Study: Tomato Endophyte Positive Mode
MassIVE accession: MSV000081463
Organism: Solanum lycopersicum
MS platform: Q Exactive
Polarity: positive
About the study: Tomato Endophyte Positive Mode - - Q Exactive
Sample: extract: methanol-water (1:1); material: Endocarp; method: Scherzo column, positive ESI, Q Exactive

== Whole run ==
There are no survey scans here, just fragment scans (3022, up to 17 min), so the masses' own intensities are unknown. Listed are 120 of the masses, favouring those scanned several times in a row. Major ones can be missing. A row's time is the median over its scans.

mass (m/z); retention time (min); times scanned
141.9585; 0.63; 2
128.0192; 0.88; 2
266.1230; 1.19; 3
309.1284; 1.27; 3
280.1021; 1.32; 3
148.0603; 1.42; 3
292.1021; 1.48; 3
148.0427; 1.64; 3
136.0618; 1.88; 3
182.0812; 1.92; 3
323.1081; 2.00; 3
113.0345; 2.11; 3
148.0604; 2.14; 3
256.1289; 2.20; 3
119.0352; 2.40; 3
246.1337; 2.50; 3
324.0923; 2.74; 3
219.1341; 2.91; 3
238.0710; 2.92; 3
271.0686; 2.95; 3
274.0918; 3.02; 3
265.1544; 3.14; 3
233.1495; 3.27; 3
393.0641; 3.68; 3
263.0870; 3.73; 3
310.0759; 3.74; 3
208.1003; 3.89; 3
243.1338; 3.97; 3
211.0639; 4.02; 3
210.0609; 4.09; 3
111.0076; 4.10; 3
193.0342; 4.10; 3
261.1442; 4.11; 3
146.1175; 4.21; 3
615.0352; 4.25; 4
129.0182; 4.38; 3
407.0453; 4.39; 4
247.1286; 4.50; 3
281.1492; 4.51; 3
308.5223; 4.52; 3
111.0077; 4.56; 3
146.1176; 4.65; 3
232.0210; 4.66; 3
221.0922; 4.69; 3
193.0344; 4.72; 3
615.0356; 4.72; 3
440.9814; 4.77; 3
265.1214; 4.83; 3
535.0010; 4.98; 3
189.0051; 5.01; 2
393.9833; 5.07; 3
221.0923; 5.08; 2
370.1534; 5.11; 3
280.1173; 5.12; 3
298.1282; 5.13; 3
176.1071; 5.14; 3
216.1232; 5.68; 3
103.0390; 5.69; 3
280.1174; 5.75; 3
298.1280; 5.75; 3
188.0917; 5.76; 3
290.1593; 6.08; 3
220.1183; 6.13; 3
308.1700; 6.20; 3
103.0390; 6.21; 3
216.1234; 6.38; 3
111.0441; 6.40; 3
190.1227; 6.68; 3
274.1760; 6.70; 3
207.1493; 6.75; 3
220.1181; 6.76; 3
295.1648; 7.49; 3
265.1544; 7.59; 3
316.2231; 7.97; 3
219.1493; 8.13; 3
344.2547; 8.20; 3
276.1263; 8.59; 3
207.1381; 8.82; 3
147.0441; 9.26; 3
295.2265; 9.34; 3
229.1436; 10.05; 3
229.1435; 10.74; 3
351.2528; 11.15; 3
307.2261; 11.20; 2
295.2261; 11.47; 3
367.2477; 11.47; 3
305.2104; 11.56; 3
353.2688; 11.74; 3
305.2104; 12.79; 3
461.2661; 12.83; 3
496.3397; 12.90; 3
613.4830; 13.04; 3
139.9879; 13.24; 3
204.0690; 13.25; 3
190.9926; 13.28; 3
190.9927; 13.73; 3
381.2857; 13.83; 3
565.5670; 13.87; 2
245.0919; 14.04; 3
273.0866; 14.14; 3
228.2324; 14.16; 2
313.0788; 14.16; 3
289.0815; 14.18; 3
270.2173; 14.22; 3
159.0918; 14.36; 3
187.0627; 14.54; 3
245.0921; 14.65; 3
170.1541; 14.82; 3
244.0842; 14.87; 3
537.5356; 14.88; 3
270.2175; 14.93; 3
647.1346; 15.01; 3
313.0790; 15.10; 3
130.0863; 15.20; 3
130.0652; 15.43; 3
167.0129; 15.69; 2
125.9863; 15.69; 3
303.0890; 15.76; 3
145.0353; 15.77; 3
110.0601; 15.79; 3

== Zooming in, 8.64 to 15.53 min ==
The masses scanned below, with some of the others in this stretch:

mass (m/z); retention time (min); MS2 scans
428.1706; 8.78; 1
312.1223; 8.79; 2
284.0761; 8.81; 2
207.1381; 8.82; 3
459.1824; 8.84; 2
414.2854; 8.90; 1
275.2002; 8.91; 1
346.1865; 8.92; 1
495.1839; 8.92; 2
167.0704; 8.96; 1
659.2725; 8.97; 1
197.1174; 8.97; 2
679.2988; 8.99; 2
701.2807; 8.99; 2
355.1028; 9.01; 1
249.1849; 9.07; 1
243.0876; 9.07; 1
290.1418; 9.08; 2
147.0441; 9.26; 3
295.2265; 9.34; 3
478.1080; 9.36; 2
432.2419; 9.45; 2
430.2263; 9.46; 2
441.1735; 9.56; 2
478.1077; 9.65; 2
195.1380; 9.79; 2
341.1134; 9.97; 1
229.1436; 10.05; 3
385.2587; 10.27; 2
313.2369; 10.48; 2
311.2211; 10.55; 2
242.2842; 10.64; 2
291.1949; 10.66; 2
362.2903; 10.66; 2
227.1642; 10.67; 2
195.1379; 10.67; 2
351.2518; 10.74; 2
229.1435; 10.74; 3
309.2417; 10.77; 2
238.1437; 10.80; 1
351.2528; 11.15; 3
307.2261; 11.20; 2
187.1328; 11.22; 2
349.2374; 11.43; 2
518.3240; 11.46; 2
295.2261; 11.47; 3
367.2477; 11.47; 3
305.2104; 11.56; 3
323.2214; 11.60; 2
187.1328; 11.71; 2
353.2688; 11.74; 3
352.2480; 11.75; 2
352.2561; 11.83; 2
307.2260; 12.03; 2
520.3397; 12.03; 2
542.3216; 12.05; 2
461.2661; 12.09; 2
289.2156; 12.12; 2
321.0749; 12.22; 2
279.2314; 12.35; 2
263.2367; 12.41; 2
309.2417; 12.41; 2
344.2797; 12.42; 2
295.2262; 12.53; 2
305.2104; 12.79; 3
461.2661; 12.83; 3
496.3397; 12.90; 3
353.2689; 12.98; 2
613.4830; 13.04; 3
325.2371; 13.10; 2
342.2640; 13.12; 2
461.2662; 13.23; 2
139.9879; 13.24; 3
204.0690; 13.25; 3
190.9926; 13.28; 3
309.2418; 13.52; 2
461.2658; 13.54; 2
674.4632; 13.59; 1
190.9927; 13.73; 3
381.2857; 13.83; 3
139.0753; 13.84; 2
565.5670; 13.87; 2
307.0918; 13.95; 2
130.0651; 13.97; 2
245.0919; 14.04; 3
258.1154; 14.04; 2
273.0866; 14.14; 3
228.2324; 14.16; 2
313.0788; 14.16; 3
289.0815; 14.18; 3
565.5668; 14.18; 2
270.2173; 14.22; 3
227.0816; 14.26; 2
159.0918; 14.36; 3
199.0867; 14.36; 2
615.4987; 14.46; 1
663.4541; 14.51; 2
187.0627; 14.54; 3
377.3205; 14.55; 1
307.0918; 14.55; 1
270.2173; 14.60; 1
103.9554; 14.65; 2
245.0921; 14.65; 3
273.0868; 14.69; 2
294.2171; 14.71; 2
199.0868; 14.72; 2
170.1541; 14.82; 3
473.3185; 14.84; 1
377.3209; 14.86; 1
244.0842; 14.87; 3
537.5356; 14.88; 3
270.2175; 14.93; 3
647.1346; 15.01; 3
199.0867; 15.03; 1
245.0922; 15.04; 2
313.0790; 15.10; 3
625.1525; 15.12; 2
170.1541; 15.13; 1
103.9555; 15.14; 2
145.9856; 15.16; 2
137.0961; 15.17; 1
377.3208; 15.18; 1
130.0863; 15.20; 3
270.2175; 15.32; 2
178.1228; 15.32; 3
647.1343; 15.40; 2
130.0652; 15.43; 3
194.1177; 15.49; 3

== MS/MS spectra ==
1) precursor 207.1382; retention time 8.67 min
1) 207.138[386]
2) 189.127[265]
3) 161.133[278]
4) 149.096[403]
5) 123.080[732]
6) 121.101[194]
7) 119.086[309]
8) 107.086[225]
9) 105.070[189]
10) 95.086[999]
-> The ion is C13H19O2+. (p = 1.00).
Candidates for C13H18O2 [M+H]+, with the chance of each:
4-Oxo-b-ionone, CC(=O)C=CC1=C(C)C(=O)CCC1(C)C (0.08)
3,5,5-trimethyl-4-[(E)-3-oxobut-1-enyl]cyclohex-2-en-1-one, CC(=O)C=CC1C(C)=CC(=O)CC1(C)C (0.05)
not listed (0.87)
Fragment ions:
207.138 C13H19O2+ precursor
189.127 C13H17O+
161.133 C12H17+
149.096 C10H13O+
123.080 C8H11O+
121.101 C9H13+
119.086 C9H11+
107.086 C8H11+
105.070 C8H9+
95.086 C7H11+

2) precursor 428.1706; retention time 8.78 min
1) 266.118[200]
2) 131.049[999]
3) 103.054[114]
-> Likely formula C23H25NO7 ([M+H]+, ion C23H26NO7+). (p = 0.78).
Candidates for C23H25NO7 [M+H]+, with the chance of each:
O=C(C=Cc1ccccc1)NC=Cc1ccc(OC2OC(CO)C(O)C(O)C2O)cc1 (in silico) (0.14)
not listed (0.86)
Fragment ions:
266.118 C17H16NO2+
131.049 C9H7O+
103.054 C8H7+

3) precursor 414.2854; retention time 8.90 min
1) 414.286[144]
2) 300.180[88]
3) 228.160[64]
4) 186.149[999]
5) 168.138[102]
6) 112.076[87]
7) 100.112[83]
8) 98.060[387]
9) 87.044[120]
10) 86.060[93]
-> Likely formula C22H39NO6 ([M+H]+, ion C22H40NO6+). (p = 0.70).
Fragment ions:
414.286 C22H40NO6+ precursor
300.180 C15H26NO5+
228.160 C12H22NO3+
186.149 C10H20NO2+
168.138 C10H18NO+
112.076 C6H10NO+
100.112 C6H14N+
98.060 C5H8NO+
87.044 C4H7O2+
86.060 C4H8NO+

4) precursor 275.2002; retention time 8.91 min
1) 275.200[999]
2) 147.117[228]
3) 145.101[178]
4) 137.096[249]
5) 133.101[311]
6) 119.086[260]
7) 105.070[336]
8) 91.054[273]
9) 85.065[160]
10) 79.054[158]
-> The ion is C18H27O2+. (p = 1.00). Likely class: Fatty Acyls.
Fragment ions:
275.200 C18H27O2+ precursor
147.117 C11H15+
145.101 C11H13+
137.096 C9H13O+
133.101 C10H13+
119.086 C9H11+
105.070 C8H9+
91.054 C7H7+
85.065 C5H9O+
79.054 C6H7+

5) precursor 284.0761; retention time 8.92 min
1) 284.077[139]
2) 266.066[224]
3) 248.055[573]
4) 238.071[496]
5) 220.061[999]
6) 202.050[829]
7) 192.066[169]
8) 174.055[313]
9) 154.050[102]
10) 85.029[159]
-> Likely formula C12H13NO7 ([M+H]+, ion C12H14NO7+). (p = 1.00). Likely class: Carboxylic acids and derivatives.
Candidates for C12H13NO7 [M+H]+, with the chance of each:
O=C(O)CCC(Nc1cc(C(=O)O)ccc1O)C(=O)O (0.21)
O=C(O)CCC(Nc1c(O)cccc1C(=O)O)C(=O)O (0.04)
not listed (0.75)
Fragment ions:
284.077 C12H14NO7+ precursor
266.066 C12H12NO6+
248.055 C12H10NO5+
238.071 C11H12NO5+
220.061 C11H10NO4+
202.050 C11H8NO3+
192.066 C10H10NO3+
174.055 C10H8NO2+
154.050 C7H8NO3+
85.029 C4H5O2+

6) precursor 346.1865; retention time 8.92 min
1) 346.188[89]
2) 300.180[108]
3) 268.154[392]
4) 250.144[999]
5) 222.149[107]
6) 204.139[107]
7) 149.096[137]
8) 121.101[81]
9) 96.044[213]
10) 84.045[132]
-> Likely formula C16H27NO7 ([M+H]+, ion C16H28NO7+). (p = 1.00). Likely class: Carboxylic acids and derivatives.
Fragment ions:
346.188 C16H28NO7+ precursor
300.180 C15H26NO5+
268.154 C14H22NO4+
250.144 C14H20NO3+
222.149 C13H20NO2+
204.139 C13H18NO+
149.096 C10H13O+
121.101 C9H13+
96.044 C5H6NO+
84.045 C4H6NO+

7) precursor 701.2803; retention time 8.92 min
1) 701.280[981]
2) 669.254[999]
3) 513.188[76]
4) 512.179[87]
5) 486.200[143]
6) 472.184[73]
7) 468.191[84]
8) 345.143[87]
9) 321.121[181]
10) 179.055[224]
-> Likely formula C35H42N4O10 ([M+Na]+, ion C35H42N4NaO10+). (p = 0.96). Likely class: Tetrapyrroles and derivatives.
Candidates for C35H42N4O10 [M+Na]+, with the chance of each:
Hv-NCC-1, COC(=O)C1C(=O)c2c([nH]c(Cc3[nH]c(C=O)c(C)c3CCO)c2C)C1c1[nH]c(CC2NC(=O)C(C(O)CO)=C2C)c(C)c1CCC(=O)O (0.40)
not listed (0.60)
Fragment ions:
701.280 C35H42N4NaO10+ precursor
669.254 C34H38N4NaO9+
512.179 C27H27N3NaO6+
486.200 C26H29N3NaO5+
472.184 C25H27N3NaO5+
345.143 C16H22N2NaO5+

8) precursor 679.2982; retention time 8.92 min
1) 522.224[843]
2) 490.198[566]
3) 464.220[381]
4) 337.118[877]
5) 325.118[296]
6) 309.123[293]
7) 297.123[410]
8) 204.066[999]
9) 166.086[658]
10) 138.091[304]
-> Comes out with scan 7, and the two masses fit one molecule, C35H42N4O10, as [M+Na]+ there and [M+H]+ here. Tentatively Hv-NCC-1, COC(=O)C1C(=O)c2c([nH]c(Cc3[nH]c(C=O)c(C)c3CCO)c2C)C1c1[nH]c(CC2NC(=O)C(C(O)CO)=C2C)c(C)c1CCC(=O)O (C35H42N4O10, [M+H]+). (p = 0.58). Likely class: Tetrapyrroles and derivatives.
Candidates for C35H42N4O10 [M+H]+, with the chance of each:
Hv-NCC-1, COC(=O)C1C(=O)c2c([nH]c(Cc3[nH]c(C=O)c(C)c3CCO)c2C)C1c1[nH]c(CC2NC(=O)C(C(O)CO)=C2C)c(C)c1CCC(=O)O (0.58)
not listed (0.42)
Fragment ions:
522.224 C28H32N3O7+
490.198 C27H28N3O6+
337.118 C19H17N2O4+
325.118 C18H17N2O4+
309.123 C18H17N2O3+
297.123 C17H17N2O3+
204.066 C11H10NO3+
166.086 C9H12NO2+
138.091 C8H12NO+

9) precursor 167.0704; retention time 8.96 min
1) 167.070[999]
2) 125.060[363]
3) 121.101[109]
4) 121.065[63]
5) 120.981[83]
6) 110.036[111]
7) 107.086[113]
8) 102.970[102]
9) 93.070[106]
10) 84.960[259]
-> Likely formula C9H10O3 ([M+H]+, ion C9H11O3+). (p = 0.97).
Fragment ions:
167.070 C9H11O3+ precursor
125.060 C7H9O2+
121.065 C8H9O+
110.036 C6H6O2+•
93.070 C7H9+

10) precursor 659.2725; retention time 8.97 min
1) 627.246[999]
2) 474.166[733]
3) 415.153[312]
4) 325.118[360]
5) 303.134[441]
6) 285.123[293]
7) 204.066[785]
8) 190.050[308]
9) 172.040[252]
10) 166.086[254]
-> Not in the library, but it fragments like Ep-PxB-6 (C=CC1=C(C)C(=Cc2[nH]c(C3c4[nH]c(Cc5[nH]c(C=O)c(C)c5CCO)c(C)c4C(=O)C3C(=O)OC)c(CCC(=O)O)c2C)NC1=O) offset by +15.9949 = +O. Ion C35H39N4O9+, neutral C35H38N4O9. Suggests an extra oxygen (hydroxylated or oxidized form). The scaffold is a hypothesis.
Fragment ions:
627.246 C34H35N4O8+
474.166 C26H24N3O6+
415.153 C26H23O5+
325.118 C18H17N2O4+
303.134 C16H19N2O4+
285.123 C16H17N2O3+
204.066 C11H10NO3+
190.050 C10H8NO3+
172.040 C10H6NO2+
166.086 C9H12NO2+

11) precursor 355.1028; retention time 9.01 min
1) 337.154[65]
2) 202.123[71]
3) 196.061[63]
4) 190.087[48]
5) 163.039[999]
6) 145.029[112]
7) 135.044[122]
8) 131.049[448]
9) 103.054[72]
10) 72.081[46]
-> C16H18O9, [M+H]+: Chlorogenic Acid or an isomer (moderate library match). O=C(C=Cc1ccc(O)c(O)c1)OC1CC(O)(C(=O)O)CC(O)C1O Alternative with the same formula: Cryptochlorogenic acid (O=C(C=Cc1ccc(O)c(O)c1)OC1C(O)CC(O)(C(=O)O)CC1O). Compound class: Organooxygen compounds.
Fragment ions:
163.039 C9H7O3+
145.029 C9H5O2+
135.044 C8H7O2+

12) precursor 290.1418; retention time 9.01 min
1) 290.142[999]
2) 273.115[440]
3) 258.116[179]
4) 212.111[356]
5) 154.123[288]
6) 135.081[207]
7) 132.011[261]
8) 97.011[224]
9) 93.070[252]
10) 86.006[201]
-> Likely formula C13H23NO4S ([M+H]+, ion C13H24NO4S+). (p = 0.98). Likely class: Carboxylic acids and derivatives.
Candidates for C13H23NO4S [M+H]+, with the chance of each:
COC(=O)CCCCCCCC1NC(C(=O)O)CS1 (in silico) (0.19)
not listed (0.81)
Fragment ions:
290.142 C13H24NO4S+ precursor
273.115 C13H21O4S+
258.116 C12H20NO3S+
212.111 C11H18NOS+
154.123 C9H16NO+
135.081 C9H11O+
132.011 C4H6NO2S+
97.011 C5H5S+
93.070 C7H9+
86.006 C3H4NS+

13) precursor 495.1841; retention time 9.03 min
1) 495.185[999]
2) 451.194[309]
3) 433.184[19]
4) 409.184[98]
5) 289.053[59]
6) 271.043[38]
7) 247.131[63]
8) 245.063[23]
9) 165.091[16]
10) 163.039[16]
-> Likely formula C22H32O11 ([M+Na]+, ion C22H32NaO11+). (p = 0.92).
Fragment ions:
495.185 C22H32NaO11+ precursor
451.194 C21H32NaO9+
433.184 C21H30NaO8+
409.184 C19H30NaO8+
289.053 C9H14NaO9+
271.043 C9H12NaO8+
247.131 C13H20NaO3+
245.063 C8H14NaO7+
165.091 C10H13O2+
163.039 C9H7O3+

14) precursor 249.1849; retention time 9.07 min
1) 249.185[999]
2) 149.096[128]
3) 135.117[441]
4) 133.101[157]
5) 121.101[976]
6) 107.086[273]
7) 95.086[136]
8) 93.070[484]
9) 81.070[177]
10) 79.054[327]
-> The ion is C16H25O2+. (p = 1.00).
Fragment ions:
249.185 C16H25O2+ precursor
149.096 C10H13O+
135.117 C10H15+
133.101 C10H13+
121.101 C9H13+
107.086 C8H11+
95.086 C7H11+
93.070 C7H9+
81.070 C6H9+
79.054 C6H7+

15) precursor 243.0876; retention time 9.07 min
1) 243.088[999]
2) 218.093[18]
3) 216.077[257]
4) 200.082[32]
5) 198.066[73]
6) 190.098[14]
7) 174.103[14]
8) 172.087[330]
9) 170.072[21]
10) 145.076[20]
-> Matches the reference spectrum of lumichrome. Formula C12H10N4O2, ion [M+H]+, structure Cc1cc2nc3nc(O)nc(O)c3nc2cc1C. Class: Organoheterocyclic compounds / Pteridines and derivatives.
Fragment ions:
243.088 C12H11N4O2+ precursor
216.077 C11H10N3O2+
200.082 C11H10N3O+
198.066 C11H8N3O+
172.087 C10H10N3+
170.072 C10H8N3+
145.076 C9H9N2+

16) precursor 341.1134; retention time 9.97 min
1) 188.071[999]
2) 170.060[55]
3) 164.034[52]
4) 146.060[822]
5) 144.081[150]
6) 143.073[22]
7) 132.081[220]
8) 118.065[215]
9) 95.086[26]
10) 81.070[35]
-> Likely formula C18H16N2O5 ([M+H]+, ion C18H17N2O5+). (p = 1.00). Likely class: Carboxylic acids and derivatives.
Candidates for C18H16N2O5 [M+H]+, with the chance of each:
O=C(O)c1ccc(O)c(NC(Cc2c[nH]c3ccccc23)C(=O)O)c1 (0.21)
not listed (0.79)
Fragment ions:
188.071 C11H10NO2+
170.060 C11H8NO+
164.034 C8H6NO3+
146.060 C9H8NO+
144.081 C10H10N+
132.081 C9H10N+
118.065 C8H8N+

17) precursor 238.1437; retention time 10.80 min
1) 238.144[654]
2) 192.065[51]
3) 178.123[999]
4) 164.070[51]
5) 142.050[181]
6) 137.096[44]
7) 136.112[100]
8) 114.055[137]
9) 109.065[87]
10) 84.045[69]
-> Likely formula C13H19NO3 ([M+H]+, ion C13H20NO3+). (p = 0.83).
Fragment ions:
238.144 C13H20NO3+ precursor
178.123 C11H16NO+
164.070 C9H10NO2+
142.050 C6H8NO3+
137.096 C9H13O+
136.112 C9H14N+
114.055 C5H8NO2+
109.065 C7H9O+
84.045 C4H6NO+

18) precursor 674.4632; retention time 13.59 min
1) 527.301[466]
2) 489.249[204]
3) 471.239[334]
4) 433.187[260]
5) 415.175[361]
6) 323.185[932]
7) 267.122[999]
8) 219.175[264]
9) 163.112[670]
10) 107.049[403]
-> [M+NH4]+ of C39H60O8, probably CC(C)(C)c1cc(CCC(=O)OCC(CO)(CO)COC(=O)CCc2cc(C(C)(C)C)c(O)c(C(C)(C)C)c2)cc(C(C)(C)C)c1O. (p = 0.77). Likely class: Benzene and substituted derivatives.
Candidates for C39H60O8 [M+NH4]+, with the chance of each:
CC(C)(C)c1cc(CCC(=O)OCC(CO)(CO)COC(=O)CCc2cc(C(C)(C)C)c(O)c(C(C)(C)C)c2)cc(C(C)(C)C)c1O (0.77)
not listed (0.23)
Fragment ions:
489.249 C27H37O8+
433.187 C23H29O8+
323.185 C18H27O5+
267.122 C14H19O5+
219.175 C15H23O+ from *Cc1cc(C(C)(C)C)c(O)c(C(C)(C)C)c1
163.112 C11H15O+
107.049 C7H7O+ hydroxybenzyl

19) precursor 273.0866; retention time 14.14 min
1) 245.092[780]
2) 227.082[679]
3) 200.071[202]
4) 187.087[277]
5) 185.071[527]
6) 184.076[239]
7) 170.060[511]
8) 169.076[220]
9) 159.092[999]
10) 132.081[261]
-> The ion is C14H13N2O4+. (p = 0.96). Likely class: Carboxylic acids and derivatives.
Fragment ions:
245.092 C13H13N2O3+
227.082 C13H11N2O2+
200.071 C12H10NO2+
187.087 C11H11N2O+
185.071 C11H9N2O+
184.076 C12H10NO+
170.060 C11H8NO+
169.076 C11H9N2+
159.092 C10H11N2+
132.081 C9H10N+

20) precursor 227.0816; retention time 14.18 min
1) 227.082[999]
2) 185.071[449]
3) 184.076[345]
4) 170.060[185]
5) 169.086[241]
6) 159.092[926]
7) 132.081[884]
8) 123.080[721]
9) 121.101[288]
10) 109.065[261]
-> Formula only (level 4): ion C13H11N2O2+; adduct uncertain.
Fragment ions:
227.082 C13H11N2O2+ precursor
185.071 C11H9N2O+
184.076 C12H10NO+
170.060 C11H8NO+

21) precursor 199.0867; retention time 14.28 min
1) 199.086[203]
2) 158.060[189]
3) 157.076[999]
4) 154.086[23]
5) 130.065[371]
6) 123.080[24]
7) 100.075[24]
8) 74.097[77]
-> The ion is C12H11N2O+. (p = 0.99).
Candidates for C12H10N2O [M+H]+, with the chance of each:
Pimprinine, Cc1ncc(-c2c[nH]c3ccccc23)o1 (0.34)
not listed (0.66)
Fragment ions:
199.086 C12H11N2O+ precursor
158.060 C10H8NO+
157.076 C10H9N2+
130.065 C9H8N+

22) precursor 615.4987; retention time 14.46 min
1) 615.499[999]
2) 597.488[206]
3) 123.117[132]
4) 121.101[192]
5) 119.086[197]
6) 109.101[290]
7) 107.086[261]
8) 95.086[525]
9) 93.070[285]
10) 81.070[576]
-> The ion is C39H67O5+. (p = 0.99). Likely class: Glycerolipids.
Fragment ions:
615.499 C39H67O5+ precursor
597.488 C39H65O4+
123.117 C9H15+
121.101 C9H13+
119.086 C9H11+
109.101 C8H13+
107.086 C8H11+
95.086 C7H11+
93.070 C7H9+
81.070 C6H9+

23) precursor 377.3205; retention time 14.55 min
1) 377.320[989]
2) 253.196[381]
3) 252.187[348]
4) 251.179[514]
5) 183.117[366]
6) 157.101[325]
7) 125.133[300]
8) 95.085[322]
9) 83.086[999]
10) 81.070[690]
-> The ion is C28H41+. (p = 0.94). Likely class: Steroids and steroid derivatives.
Candidates, with the chance of each:
CC(C)C(C)C=CC(C)C1CCC2C3=CC=C4C=CCCC4(C)C3=CCC21C as [M+H]+ (0.10)
1alpha-hydroxyvitamin D2, C=C1C(=CC=C2CCCC3(C)C2CCC3C(C)C=CC(C)C(C)C)CC(O)CC1O as [M+H-2H2O]+ (0.03)
not listed (0.87)
Fragment ions:
377.320 C28H41+ precursor
253.196 C19H25+
252.187 C19H24+•
251.179 C19H23+
183.117 C14H15+
157.101 C12H13+
125.133 C9H17+
95.085 C7H11+
83.086 C6H11+
81.070 C6H9+

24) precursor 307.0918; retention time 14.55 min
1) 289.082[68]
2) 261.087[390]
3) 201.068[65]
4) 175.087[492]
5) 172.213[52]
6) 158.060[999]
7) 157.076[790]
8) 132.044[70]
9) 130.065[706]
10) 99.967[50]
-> Likely formula C14H14N2O6 ([M+H]+, ion C14H15N2O6+). (p = 0.97).
Fragment ions:
289.082 C14H13N2O5+
261.087 C13H13N2O4+
175.087 C10H11N2O+
158.060 C10H8NO+
157.076 C10H9N2+
132.044 C8H6NO+
130.065 C9H8N+

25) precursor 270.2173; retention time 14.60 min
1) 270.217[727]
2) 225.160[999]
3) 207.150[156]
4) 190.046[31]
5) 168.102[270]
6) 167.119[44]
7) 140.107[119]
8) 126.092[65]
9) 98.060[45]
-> Likely formula C14H27N3O2 ([M+H]+, ion C14H28N3O2+). (p = 0.90).
Fragment ions:
270.217 C14H28N3O2+ precursor
225.160 C12H21N2O2+
207.150 C12H19N2O+
168.102 C9H14NO2+
167.119 C9H15N2O+
140.107 C8H14NO+
126.092 C7H12NO+
98.060 C5H8NO+

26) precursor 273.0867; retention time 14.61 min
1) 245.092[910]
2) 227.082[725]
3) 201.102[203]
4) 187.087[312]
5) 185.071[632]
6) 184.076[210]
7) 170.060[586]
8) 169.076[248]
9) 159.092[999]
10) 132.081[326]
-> The ion is C14H13N2O4+. (p = 0.96). Likely class: Carboxylic acids and derivatives.
Fragment ions:
245.092 C13H13N2O3+
227.082 C13H11N2O2+
201.102 C12H13N2O+
187.087 C11H11N2O+
185.071 C11H9N2O+
184.076 C12H10NO+
170.060 C11H8NO+
169.076 C11H9N2+
159.092 C10H11N2+
132.081 C9H10N+

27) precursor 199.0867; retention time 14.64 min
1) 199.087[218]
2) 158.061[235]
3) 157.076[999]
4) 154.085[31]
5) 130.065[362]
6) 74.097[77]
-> The ion is C12H11N2O+. (p = 0.99).
Candidates for C12H10N2O [M+H]+, with the chance of each:
Pimprinine, Cc1ncc(-c2c[nH]c3ccccc23)o1 (0.34)
not listed (0.66)
Fragment ions:
199.087 C12H11N2O+ precursor
158.061 C10H8NO+
157.076 C10H9N2+
130.065 C9H8N+

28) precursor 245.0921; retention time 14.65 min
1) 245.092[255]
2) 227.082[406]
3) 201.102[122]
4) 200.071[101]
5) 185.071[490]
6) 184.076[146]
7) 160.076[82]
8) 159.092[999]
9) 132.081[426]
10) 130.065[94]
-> The ion is C13H13N2O3+. (p = 1.00).
Fragment ions:
245.092 C13H13N2O3+ precursor
227.082 C13H11N2O2+
201.102 C12H13N2O+
200.071 C12H10NO2+
185.071 C11H9N2O+
184.076 C12H10NO+
160.076 C10H10NO+
159.092 C10H11N2+
132.081 C9H10N+
130.065 C9H8N+

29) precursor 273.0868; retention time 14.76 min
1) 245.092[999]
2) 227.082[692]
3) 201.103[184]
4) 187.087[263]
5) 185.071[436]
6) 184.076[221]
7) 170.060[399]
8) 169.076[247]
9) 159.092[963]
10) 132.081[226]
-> The ion is C14H13N2O4+. (p = 0.96). Likely class: Carboxylic acids and derivatives.
Fragment ions:
245.092 C13H13N2O3+
227.082 C13H11N2O2+
201.103 C12H13N2O+
187.087 C11H11N2O+
185.071 C11H9N2O+
184.076 C12H10NO+
170.060 C11H8NO+
169.076 C11H9N2+
159.092 C10H11N2+
132.081 C9H10N+

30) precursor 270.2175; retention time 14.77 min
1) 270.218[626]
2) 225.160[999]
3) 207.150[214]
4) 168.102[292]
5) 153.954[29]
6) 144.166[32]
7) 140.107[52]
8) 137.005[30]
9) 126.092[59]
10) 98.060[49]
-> Likely formula C14H27N3O2 ([M+H]+, ion C14H28N3O2+). (p = 0.90).
Fragment ions:
270.218 C14H28N3O2+ precursor
225.160 C12H21N2O2+
207.150 C12H19N2O+
168.102 C9H14NO2+
140.107 C8H14NO+
126.092 C7H12NO+
98.060 C5H8NO+

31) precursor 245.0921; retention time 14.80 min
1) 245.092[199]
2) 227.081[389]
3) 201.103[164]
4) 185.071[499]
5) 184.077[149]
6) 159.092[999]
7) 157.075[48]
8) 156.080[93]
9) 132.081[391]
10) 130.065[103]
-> The ion is C13H13N2O3+. (p = 1.00).
Fragment ions:
245.092 C13H13N2O3+ precursor
227.081 C13H11N2O2+
201.103 C12H13N2O+
185.071 C11H9N2O+
159.092 C10H11N2+
156.080 C11H10N+
132.081 C9H10N+
130.065 C9H8N+

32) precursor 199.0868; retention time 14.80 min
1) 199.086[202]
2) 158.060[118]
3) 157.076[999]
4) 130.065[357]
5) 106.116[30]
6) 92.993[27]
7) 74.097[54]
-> The ion is C12H11N2O+. (p = 0.99).
Candidates for C12H10N2O [M+H]+, with the chance of each:
Pimprinine, Cc1ncc(-c2c[nH]c3ccccc23)o1 (0.34)
not listed (0.66)
Fragment ions:
199.086 C12H11N2O+ precursor
158.060 C10H8NO+
157.076 C10H9N2+
130.065 C9H8N+

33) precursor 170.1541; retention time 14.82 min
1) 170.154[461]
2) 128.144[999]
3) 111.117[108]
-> Likely formula C10H19NO ([M+H]+, ion C10H20NO+). (p = 0.92).
Fragment ions:
170.154 C10H20NO+ precursor
128.144 C8H18N+
111.117 C8H15+

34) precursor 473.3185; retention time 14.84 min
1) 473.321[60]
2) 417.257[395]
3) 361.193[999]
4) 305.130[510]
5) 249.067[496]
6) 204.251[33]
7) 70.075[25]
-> Likely formula C29H45O3P ([M+H]+, ion C29H46O3P+). (p = 0.92). Likely class: Benzene and substituted derivatives.
Candidates for C29H45O3P [M+H]+, with the chance of each:
CC(C)(C)c1ccc(OP(C)(=O)Oc2ccc(C(C)(C)C)cc2C(C)(C)C)c(C(C)(C)C)c1 (0.25)
bis(2,4-ditert-butylphenyl) methyl phosphite, COP(Oc1ccc(C(C)(C)C)cc1C(C)(C)C)Oc1ccc(C(C)(C)C)cc1C(C)(C)C (0.14)
Cc1cc(C(C)(C)C)c(OP(O)Oc2ccc(C(C)(C)C)cc2C(C)(C)C)c(C(C)(C)C)c1 (0.11)
not listed (0.50)
Fragment ions:
473.321 C29H46O3P+ precursor
417.257 C25H38O3P+
361.193 C21H30O3P+
305.130 C17H22O3P+
249.067 C13H14O3P+

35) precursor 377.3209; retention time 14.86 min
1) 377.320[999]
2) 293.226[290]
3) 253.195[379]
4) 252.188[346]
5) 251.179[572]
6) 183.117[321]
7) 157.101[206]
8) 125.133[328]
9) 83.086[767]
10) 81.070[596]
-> The ion is C28H41+. (p = 0.94). Likely class: Steroids and steroid derivatives.
Candidates, with the chance of each:
CC(C)C(C)C=CC(C)C1CCC2C3=CC=C4C=CCCC4(C)C3=CCC21C as [M+H]+ (0.10)
1alpha-hydroxyvitamin D2, C=C1C(=CC=C2CCCC3(C)C2CCC3C(C)C=CC(C)C(C)C)CC(O)CC1O as [M+H-2H2O]+ (0.03)
not listed (0.87)
Fragment ions:
377.320 C28H41+ precursor
293.226 C22H29+
253.195 C19H25+
252.188 C19H24+•
251.179 C19H23+
183.117 C14H15+
157.101 C12H13+
125.133 C9H17+
83.086 C6H11+
81.070 C6H9+

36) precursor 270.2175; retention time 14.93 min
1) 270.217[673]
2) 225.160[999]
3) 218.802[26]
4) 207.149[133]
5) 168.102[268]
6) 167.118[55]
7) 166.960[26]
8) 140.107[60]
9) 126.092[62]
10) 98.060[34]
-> Likely formula C14H27N3O2 ([M+H]+, ion C14H28N3O2+). (p = 0.90).
Fragment ions:
270.217 C14H28N3O2+ precursor
225.160 C12H21N2O2+
207.149 C12H19N2O+
168.102 C9H14NO2+
167.118 C9H15N2O+
140.107 C8H14NO+
126.092 C7H12NO+

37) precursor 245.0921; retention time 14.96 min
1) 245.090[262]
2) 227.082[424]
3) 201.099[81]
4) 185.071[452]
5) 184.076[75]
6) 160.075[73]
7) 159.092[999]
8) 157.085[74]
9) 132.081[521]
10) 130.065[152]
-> The ion is C13H13N2O3+. (p = 1.00).
Fragment ions:
245.090 C13H13N2O3+ precursor
227.082 C13H11N2O2+
185.071 C11H9N2O+
184.076 C12H10NO+
160.075 C10H10NO+
159.092 C10H11N2+
132.081 C9H10N+
130.065 C9H8N+

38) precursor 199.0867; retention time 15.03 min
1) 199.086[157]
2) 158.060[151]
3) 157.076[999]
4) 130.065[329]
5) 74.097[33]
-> The ion is C12H11N2O+. (p = 0.99).
Candidates for C12H10N2O [M+H]+, with the chance of each:
Pimprinine, Cc1ncc(-c2c[nH]c3ccccc23)o1 (0.34)
not listed (0.66)
Fragment ions:
199.086 C12H11N2O+ precursor
158.060 C10H8NO+
157.076 C10H9N2+
130.065 C9H8N+

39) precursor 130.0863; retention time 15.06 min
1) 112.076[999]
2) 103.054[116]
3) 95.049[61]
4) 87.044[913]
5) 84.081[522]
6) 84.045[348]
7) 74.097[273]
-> Likely formula C6H11NO2 ([M+H]+, ion C6H12NO2+). (p = 0.92).
Fragment ions:
112.076 C6H10NO+
95.049 C6H7O+
87.044 C4H7O2+
84.081 C5H10N+
84.045 C4H6NO+
74.097 C4H12N+

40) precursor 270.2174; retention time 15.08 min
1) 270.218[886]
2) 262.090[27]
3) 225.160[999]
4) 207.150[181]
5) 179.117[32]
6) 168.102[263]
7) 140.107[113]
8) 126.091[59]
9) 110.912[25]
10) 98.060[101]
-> Likely formula C14H27N3O2 ([M+H]+, ion C14H28N3O2+). (p = 0.90).
Fragment ions:
270.218 C14H28N3O2+ precursor
225.160 C12H21N2O2+
207.150 C12H19N2O+
168.102 C9H14NO2+
140.107 C8H14NO+
126.091 C7H12NO+
98.060 C5H8NO+

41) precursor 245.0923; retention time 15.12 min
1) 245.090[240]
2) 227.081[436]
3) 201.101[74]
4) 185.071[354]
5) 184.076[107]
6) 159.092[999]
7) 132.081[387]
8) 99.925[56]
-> The ion is C13H13N2O3+. (p = 1.00).
Fragment ions:
245.090 C13H13N2O3+ precursor
227.081 C13H11N2O2+
201.101 C12H13N2O+
185.071 C11H9N2O+
184.076 C12H10NO+
159.092 C10H11N2+
132.081 C9H10N+

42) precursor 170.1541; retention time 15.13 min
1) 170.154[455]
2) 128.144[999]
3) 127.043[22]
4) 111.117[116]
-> Likely formula C10H19NO ([M+H]+, ion C10H20NO+). (p = 0.92).
Fragment ions:
170.154 C10H20NO+ precursor
128.144 C8H18N+
111.117 C8H15+

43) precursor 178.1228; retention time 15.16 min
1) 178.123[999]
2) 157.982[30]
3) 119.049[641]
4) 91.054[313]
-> The ion is C11H16NO+. (p = 0.99).
Fragment ions:
178.123 C11H16NO+ precursor
119.049 C8H7O+
91.054 C7H7+

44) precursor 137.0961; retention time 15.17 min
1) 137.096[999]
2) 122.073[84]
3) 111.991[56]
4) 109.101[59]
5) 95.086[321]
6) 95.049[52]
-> The ion is C9H13O+. (p = 0.99).
Candidates for C9H12O [M+H]+, with the chance of each:
3,7-dimethylbicyclo[2.2.1]hept-5-en-2-one, CC1C(=O)C2C=CC1C2C (0.08)
5-methylidene-4-oxatricyclo[4.3.0.03,8]nonane, C=C1OC2CC3CC2CC13 (0.04)
3-ethenylhepta-3,6-dien-2-one, C=CCC=C(C=C)C(C)=O (0.04)
not listed (0.84)
Fragment ions:
137.096 C9H13O+ precursor
122.073 C8H10O+•
109.101 C8H13+
95.086 C7H11+
95.049 C6H7O+

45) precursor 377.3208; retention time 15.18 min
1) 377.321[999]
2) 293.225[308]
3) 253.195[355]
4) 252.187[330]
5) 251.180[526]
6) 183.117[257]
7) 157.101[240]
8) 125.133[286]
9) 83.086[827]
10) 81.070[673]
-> The ion is C28H41+. (p = 0.94). Likely class: Steroids and steroid derivatives.
Candidates, with the chance of each:
CC(C)C(C)C=CC(C)C1CCC2C3=CC=C4C=CCCC4(C)C3=CCC21C as [M+H]+ (0.10)
1alpha-hydroxyvitamin D2, C=C1C(=CC=C2CCCC3(C)C2CCC3C(C)C=CC(C)C(C)C)CC(O)CC1O as [M+H-2H2O]+ (0.03)
not listed (0.87)
Fragment ions:
377.321 C28H41+ precursor
293.225 C22H29+
253.195 C19H25+
252.187 C19H24+•
251.180 C19H23+
183.117 C14H15+
157.101 C12H13+
125.133 C9H17+
83.086 C6H11+
81.070 C6H9+

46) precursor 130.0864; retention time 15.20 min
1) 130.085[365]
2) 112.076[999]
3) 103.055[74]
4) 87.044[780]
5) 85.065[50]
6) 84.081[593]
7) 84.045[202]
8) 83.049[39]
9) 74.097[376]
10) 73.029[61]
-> Likely formula C6H11NO2 ([M+H]+, ion C6H12NO2+). (p = 0.92).
Fragment ions:
130.085 C6H12NO2+ precursor
112.076 C6H10NO+
87.044 C4H7O2+
85.065 C5H9O+
84.081 C5H10N+
84.045 C4H6NO+
74.097 C4H12N+
73.029 C3H5O2+

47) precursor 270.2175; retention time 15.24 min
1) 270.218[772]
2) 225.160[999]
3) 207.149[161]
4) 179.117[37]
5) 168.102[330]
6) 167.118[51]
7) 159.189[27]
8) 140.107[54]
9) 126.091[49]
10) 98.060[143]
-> Likely formula C14H27N3O2 ([M+H]+, ion C14H28N3O2+). (p = 0.90).
Fragment ions:
270.218 C14H28N3O2+ precursor
225.160 C12H21N2O2+
207.149 C12H19N2O+
168.102 C9H14NO2+
167.118 C9H15N2O+
140.107 C8H14NO+
126.091 C7H12NO+
98.060 C5H8NO+

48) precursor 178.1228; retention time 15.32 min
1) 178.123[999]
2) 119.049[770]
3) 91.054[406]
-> The ion is C11H16NO+. (p = 1.00).
Candidates for C11H16NO [M]+, with the chance of each:
trimethyl(phenacyl)azanium, C[N+](C)(C)CC(=O)c1ccccc1 (0.28)
(2-formylphenyl)methyl-trimethylazanium, C[N+](C)(C)Cc1ccccc1C=O (0.18)
[(E)-2-(4-hydroxyphenyl)ethenyl]-trimethylazanium, C[N+](C)(C)C=Cc1ccc(O)cc1 (0.13)
trimethyl-(4-methylbenzoyl)azanium, Cc1ccc(C(=O)[N+](C)(C)C)cc1 (0.05)
not listed (0.36)
Fragment ions:
178.123 C11H16NO+ precursor
119.049 C8H7O+
91.054 C7H7+

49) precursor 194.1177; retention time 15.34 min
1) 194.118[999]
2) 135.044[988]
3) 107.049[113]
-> The ion is C11H16NO2+. (p = 0.99).
Fragment ions:
194.118 C11H16NO2+ precursor
135.044 C8H7O2+
107.049 C7H7O+

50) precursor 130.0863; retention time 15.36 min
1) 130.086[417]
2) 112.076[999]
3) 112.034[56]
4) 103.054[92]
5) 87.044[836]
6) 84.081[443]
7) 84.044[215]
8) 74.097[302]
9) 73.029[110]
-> Likely formula C6H11NO2 ([M+H]+, ion C6H12NO2+). (p = 0.92).
Fragment ions:
130.086 C6H12NO2+ precursor
112.076 C6H10NO+
87.044 C4H7O2+
84.081 C5H10N+
84.044 C4H6NO+
74.097 C4H12N+
73.029 C3H5O2+

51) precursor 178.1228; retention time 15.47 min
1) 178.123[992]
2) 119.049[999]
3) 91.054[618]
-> The ion is C11H16NO+. (p = 1.00).
Candidates for C11H16NO [M]+, with the chance of each:
trimethyl(phenacyl)azanium, C[N+](C)(C)CC(=O)c1ccccc1 (0.28)
(2-formylphenyl)methyl-trimethylazanium, C[N+](C)(C)Cc1ccccc1C=O (0.18)
[(E)-2-(4-hydroxyphenyl)ethenyl]-trimethylazanium, C[N+](C)(C)C=Cc1ccc(O)cc1 (0.13)
trimethyl-(4-methylbenzoyl)azanium, Cc1ccc(C(=O)[N+](C)(C)C)cc1 (0.05)
not listed (0.36)
Fragment ions:
178.123 C11H16NO+ precursor
119.049 C8H7O+
91.054 C7H7+

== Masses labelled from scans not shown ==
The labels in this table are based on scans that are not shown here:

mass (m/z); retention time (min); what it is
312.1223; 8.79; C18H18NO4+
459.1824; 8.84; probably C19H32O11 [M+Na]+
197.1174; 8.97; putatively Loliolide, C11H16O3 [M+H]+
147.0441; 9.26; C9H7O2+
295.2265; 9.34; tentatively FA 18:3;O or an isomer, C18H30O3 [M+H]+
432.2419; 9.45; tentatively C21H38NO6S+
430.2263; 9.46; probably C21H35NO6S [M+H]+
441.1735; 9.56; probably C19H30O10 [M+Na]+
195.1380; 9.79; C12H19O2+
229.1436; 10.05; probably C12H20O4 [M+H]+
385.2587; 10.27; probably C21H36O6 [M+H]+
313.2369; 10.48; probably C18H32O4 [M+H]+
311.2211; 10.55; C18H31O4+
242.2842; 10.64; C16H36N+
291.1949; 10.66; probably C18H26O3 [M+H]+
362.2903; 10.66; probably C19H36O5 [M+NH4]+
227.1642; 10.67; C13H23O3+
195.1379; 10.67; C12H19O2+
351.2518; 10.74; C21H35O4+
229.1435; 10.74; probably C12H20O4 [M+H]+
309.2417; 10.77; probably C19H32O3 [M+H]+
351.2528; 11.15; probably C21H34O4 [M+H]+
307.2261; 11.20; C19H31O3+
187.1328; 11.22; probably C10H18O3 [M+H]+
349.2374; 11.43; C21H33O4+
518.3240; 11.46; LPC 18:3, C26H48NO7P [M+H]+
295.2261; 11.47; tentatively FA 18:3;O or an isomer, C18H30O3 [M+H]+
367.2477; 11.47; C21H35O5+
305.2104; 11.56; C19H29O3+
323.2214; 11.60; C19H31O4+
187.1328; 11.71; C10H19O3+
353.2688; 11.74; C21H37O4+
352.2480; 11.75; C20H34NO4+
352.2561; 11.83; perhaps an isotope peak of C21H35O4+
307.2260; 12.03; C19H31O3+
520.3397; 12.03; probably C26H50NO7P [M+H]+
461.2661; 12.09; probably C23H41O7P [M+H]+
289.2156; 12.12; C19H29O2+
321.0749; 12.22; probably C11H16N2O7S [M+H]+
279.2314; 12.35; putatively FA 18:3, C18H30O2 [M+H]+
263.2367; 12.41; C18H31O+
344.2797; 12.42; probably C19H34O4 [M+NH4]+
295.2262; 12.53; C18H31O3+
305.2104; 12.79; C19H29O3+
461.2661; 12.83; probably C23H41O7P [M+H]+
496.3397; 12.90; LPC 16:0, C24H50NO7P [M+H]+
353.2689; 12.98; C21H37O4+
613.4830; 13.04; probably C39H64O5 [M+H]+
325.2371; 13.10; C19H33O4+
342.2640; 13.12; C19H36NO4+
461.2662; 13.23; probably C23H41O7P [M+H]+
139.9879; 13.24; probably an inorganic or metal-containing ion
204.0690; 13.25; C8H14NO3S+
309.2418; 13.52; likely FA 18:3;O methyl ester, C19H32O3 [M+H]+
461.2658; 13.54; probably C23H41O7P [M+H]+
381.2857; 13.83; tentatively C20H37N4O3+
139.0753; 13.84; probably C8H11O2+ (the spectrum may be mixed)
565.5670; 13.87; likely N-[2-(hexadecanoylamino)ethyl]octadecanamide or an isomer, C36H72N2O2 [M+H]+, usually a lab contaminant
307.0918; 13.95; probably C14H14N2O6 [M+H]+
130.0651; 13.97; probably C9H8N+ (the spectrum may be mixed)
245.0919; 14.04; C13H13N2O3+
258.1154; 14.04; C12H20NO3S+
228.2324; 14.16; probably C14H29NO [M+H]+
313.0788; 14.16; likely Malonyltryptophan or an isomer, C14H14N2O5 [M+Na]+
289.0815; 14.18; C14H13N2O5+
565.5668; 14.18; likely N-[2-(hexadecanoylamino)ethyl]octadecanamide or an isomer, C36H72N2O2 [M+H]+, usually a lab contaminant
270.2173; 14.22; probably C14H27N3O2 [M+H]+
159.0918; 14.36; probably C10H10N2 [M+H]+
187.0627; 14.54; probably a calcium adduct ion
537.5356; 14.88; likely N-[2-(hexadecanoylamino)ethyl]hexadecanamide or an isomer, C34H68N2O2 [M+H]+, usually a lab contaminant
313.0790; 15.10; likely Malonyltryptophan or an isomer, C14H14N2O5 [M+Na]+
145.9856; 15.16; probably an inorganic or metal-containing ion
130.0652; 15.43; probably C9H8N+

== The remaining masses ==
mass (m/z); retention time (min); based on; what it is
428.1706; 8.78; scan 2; probably C23H25NO7 [M+H]+
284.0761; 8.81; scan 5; probably C12H13NO7 [M+H]+
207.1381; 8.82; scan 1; C13H19O2+
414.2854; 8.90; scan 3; probably C22H39NO6 [M+H]+
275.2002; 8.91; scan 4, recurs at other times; C18H27O2+ (perhaps background, or a peak's tail)
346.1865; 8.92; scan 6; probably C16H27NO7 [M+H]+
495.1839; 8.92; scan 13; probably C22H32O11 [M+Na]+
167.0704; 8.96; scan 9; probably C9H10O3 [M+H]+
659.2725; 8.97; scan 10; C35H39N4O9+
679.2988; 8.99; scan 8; tentatively Hv-NCC-1, C35H42N4O10 [M+H]+
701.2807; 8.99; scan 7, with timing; probably [M+Na]+ of the molecule that gives 679.2988 (tentatively Hv-NCC-1)
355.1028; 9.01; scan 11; tentatively Chlorogenic Acid or an isomer, C16H18O9 [M+H]+
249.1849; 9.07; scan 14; C16H25O2+
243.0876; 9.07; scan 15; putatively lumichrome, C12H10N4O2 [M+H]+
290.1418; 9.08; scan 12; probably C13H23NO4S [M+H]+
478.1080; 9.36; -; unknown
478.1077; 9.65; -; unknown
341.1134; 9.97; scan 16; probably C18H16N2O5 [M+H]+
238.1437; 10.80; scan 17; probably C13H19NO3 [M+H]+
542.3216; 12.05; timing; probably [M+Na]+ of the molecule that gives 520.3397 (C26H50NO7P)
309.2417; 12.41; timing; probably [M+H-H2O]+ of the molecule that gives 344.2797 (C19H34O4)
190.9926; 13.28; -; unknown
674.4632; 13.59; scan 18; likely CC(C)(C)c1cc(CCC(=O)OCC(CO)(CO)COC(=O)CCc2cc(C(C)(C)C)c(O)c(C(C)(C)C)c2)cc(C(C)(C)C)c1O, C39H60O8 [M+NH4]+, usually a lab contaminant
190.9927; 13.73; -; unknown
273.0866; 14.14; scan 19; C14H13N2O4+
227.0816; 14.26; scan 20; C13H11N2O2+
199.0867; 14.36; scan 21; C12H11N2O+
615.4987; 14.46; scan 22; C39H67O5+
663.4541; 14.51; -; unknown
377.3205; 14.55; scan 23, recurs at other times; C28H41+ (perhaps background, or a peak's tail)
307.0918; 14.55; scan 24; probably C14H14N2O6 [M+H]+
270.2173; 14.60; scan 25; probably C14H27N3O2 [M+H]+
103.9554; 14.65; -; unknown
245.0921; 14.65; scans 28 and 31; C13H13N2O3+
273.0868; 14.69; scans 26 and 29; C14H13N2O4+
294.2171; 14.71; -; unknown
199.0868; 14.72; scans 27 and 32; C12H11N2O+
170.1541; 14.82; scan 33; probably C10H19NO [M+H]+
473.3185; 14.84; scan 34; probably C29H45O3P [M+H]+
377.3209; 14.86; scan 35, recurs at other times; C28H41+ (perhaps background, or a peak's tail)
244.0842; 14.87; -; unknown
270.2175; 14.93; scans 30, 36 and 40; probably C14H27N3O2 [M+H]+
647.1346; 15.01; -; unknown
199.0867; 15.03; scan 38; C12H11N2O+
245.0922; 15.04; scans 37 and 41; C13H13N2O3+
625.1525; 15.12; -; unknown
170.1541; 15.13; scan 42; probably C10H19NO [M+H]+
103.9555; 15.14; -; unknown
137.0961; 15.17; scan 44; C9H13O+
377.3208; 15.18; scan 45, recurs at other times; C28H41+ (perhaps background, or a peak's tail)
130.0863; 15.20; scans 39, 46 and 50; probably C6H11NO2 [M+H]+
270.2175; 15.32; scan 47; probably C14H27N3O2 [M+H]+
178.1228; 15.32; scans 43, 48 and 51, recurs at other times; C11H16NO+ (perhaps background, or a peak's tail)
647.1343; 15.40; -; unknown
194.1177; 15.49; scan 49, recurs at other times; C11H16NO2+ (perhaps background, or a peak's tail)

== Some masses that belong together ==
- At 8.99 min, 2 masses probably come from one molecule, tentatively Hv-NCC-1 (C35H42N4O10): 679.2988 [M+H]+ and 701.2807 [M+Na]+.
- At 12.03 min, 2 masses probably come from one molecule, C26H50NO7P: 520.3397 [M+H]+ and 542.3216 [M+Na]+.
- At 12.42 min, 2 masses probably come from one molecule, C19H34O4: 344.2797 [M+NH4]+ and 309.2417 [M+H-H2O]+.